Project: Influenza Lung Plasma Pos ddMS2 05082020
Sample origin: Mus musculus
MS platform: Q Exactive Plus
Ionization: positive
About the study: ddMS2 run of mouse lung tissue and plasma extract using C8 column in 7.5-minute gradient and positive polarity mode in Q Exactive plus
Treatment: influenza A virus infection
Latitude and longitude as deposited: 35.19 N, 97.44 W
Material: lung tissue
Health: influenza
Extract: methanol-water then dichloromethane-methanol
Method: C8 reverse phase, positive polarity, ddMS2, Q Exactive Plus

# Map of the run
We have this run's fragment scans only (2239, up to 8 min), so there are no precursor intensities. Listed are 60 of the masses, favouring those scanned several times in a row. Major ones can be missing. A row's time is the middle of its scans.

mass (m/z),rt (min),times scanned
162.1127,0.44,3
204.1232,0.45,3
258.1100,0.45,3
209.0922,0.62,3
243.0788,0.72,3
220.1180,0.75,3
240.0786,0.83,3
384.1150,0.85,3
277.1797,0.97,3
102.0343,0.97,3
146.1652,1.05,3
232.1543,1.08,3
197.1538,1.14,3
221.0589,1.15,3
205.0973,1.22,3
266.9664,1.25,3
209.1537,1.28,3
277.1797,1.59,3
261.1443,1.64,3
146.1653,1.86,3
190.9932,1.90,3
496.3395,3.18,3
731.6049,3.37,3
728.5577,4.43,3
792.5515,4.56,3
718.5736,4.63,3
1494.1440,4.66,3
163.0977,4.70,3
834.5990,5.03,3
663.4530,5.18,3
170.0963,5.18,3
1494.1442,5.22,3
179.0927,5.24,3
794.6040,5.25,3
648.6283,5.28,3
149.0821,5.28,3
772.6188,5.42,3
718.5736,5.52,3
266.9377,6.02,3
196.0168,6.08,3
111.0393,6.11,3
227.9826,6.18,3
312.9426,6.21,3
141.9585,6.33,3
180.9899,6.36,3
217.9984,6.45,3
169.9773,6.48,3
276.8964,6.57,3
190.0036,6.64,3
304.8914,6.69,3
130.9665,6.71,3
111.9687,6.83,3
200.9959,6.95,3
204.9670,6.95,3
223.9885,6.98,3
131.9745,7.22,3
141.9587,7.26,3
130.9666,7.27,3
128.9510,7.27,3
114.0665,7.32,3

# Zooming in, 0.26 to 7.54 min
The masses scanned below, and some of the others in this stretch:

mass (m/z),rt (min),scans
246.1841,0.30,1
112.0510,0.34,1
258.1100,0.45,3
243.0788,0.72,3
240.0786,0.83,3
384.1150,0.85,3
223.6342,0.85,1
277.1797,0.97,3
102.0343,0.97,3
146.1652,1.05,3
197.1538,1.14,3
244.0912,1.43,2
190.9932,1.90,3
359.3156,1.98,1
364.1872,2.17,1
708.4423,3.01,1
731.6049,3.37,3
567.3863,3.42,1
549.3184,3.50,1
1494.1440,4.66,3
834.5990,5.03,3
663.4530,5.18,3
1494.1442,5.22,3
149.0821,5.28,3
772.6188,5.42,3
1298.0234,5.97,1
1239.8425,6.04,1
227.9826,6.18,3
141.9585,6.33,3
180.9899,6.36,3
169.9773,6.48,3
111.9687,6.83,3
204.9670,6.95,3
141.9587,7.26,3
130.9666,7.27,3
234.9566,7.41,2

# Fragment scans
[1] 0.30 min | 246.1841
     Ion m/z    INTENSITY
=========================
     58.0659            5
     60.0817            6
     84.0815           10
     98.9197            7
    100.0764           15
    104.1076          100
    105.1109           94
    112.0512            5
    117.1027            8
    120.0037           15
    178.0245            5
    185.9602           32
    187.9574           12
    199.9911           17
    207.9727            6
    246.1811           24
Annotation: Low-mass fragments fit 104.1076 C5H14NO+, 100.0764 C5H10NO+, 84.0815 C5H10N+, 60.0817 C3H10N+. Commonly read as 104.1076 (choline), though other structures fit.

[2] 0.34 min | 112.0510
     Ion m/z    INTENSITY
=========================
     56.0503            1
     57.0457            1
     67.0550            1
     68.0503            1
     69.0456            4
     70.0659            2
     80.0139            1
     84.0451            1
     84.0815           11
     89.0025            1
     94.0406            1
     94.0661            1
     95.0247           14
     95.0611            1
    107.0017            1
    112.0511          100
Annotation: Assigned ions: 95.0247 C4H3N2O+, 94.0406 C4H4N3+, 69.0456 C3H5N2+, 57.0457 C2H5N2+, 56.0503 C3H6N+. Ion formula C4H6N3O+; adduct and structure open. Class: Diazines.

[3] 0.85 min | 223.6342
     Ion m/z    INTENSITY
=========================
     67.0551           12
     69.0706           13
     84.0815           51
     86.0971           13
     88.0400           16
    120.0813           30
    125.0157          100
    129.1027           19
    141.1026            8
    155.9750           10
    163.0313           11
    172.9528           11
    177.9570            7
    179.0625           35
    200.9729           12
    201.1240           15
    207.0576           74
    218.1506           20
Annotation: Unassigned.

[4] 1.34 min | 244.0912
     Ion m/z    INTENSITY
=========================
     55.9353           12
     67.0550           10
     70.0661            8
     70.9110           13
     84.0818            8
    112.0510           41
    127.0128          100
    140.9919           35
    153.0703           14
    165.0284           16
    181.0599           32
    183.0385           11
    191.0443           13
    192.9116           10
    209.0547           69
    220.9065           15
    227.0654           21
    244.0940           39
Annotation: Mass differences fit NH3 to 227.0654, H2O + NH3 to 209.0547, C5H8O4 to 112.0510.

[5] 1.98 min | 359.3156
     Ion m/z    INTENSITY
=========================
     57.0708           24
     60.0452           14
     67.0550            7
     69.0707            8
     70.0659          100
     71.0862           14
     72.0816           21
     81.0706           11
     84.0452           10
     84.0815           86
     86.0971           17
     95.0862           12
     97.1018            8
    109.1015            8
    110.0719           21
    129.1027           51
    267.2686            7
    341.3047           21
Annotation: Low-mass fragments fit 110.0719 C5H8N3+, 84.0815 C5H10N+, 72.0816 C4H10N+, 70.0659 C4H8N+, 57.0708 C4H9+. Commonly read as 110.0719 (histidine immonium), 84.0815 (lysine or pipecolate immonium), 70.0659 (proline immonium), though other structures fit.

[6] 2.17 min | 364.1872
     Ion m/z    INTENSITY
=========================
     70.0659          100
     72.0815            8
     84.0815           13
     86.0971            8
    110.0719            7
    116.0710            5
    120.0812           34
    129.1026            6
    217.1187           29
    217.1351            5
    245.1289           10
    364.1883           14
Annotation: Assigned ions: 120.0812 C8H10N+, 70.0659 C4H8N+. Ion C18H26N3O5+, likely [M+H]+ of C18H25N3O5; structure open.

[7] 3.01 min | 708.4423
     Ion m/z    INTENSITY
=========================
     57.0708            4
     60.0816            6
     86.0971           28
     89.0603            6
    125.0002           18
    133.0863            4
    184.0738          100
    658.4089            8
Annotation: Assigned ions: 658.4089 C34H61NO9P+, 184.0738 C5H15NO4P+, 125.0002 C2H6O4P+, 86.0971 C5H12N+. Tentative composition C35H67NO11P+.

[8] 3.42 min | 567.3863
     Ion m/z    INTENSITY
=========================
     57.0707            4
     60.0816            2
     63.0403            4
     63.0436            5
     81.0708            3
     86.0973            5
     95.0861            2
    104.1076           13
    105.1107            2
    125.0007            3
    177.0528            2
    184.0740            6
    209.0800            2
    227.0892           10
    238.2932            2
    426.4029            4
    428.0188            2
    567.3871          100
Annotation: Low-mass fragments fit 104.1076 C5H14NO+, 86.0973 C5H12N+, 81.0708 C6H9+, 63.0436 C2H7O2+, 57.0707 C4H9+. Commonly read as 104.1076 (choline), though other structures fit.

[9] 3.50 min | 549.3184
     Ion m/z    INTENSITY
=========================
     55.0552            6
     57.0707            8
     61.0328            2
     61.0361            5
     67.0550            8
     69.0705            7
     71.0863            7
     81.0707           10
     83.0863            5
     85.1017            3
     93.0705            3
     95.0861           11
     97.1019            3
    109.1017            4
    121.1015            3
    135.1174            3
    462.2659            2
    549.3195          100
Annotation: Tentative composition C32H46NaO6+. Another ion of the same compound would help confirm this.

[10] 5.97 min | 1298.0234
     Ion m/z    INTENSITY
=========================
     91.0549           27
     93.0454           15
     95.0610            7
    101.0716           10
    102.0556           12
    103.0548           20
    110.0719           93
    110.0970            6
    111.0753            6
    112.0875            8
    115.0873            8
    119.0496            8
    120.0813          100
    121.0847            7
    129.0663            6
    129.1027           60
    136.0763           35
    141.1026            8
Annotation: Low-mass fragments fit 120.0813 C8H10N+, 110.0719 C5H8N3+, 103.0548 C8H7+, 93.0454 C5H5N2+, 91.0549 C7H7+. Commonly read as 120.0813 (phenylalanine immonium), 110.0719 (histidine immonium), 91.0549 (benzyl or tropylium), though other structures fit.

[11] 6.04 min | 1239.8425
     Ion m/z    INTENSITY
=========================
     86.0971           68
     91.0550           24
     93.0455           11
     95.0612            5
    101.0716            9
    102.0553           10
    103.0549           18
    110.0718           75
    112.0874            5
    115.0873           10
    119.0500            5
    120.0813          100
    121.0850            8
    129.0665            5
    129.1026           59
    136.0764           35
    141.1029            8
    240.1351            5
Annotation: Low-mass fragments fit 136.0764 C8H10NO+, 120.0813 C8H10N+, 110.0718 C5H8N3+, 91.0550 C7H7+, 86.0971 C5H12N+. Commonly read as 136.0764 (tyrosine immonium), 120.0813 (phenylalanine immonium), 110.0718 (histidine immonium), though other structures fit.

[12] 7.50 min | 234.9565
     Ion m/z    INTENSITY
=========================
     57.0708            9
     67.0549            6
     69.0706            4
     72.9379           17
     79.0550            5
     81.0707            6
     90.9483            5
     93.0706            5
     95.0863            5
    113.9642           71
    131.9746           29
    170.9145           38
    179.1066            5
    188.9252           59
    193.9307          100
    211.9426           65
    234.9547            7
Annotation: Likely inorganic or metal-containing ion.

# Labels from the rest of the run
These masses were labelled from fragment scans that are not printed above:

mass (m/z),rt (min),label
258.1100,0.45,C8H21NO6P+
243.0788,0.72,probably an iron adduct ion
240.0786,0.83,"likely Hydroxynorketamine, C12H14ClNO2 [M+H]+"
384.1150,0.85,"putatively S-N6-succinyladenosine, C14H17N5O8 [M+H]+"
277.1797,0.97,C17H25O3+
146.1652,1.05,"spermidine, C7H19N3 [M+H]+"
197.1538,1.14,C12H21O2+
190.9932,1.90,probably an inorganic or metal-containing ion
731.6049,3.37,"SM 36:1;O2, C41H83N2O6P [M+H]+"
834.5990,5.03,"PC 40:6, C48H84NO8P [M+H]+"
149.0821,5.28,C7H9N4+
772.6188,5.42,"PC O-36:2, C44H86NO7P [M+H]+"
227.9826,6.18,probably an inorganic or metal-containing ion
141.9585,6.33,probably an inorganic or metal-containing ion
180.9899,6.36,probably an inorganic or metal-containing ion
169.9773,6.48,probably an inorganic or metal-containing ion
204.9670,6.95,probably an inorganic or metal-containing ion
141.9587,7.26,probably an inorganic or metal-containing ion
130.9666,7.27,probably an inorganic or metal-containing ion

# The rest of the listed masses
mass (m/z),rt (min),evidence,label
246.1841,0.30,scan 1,unlabelled
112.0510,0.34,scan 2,C4H6N3O+
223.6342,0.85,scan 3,unlabelled
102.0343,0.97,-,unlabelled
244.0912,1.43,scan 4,unlabelled
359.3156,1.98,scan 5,unlabelled
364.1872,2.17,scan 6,probably C18H25N3O5 [M+H]+
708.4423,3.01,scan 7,tentatively C35H67NO11P+
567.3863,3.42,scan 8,unlabelled
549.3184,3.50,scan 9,tentatively C32H46NaO6+
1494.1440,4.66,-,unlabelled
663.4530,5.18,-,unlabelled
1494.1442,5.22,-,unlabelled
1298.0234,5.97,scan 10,unlabelled
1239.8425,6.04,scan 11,unlabelled
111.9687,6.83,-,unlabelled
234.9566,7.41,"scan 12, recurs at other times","probably an inorganic or metal-containing ion (perhaps background, or a peak's tail)"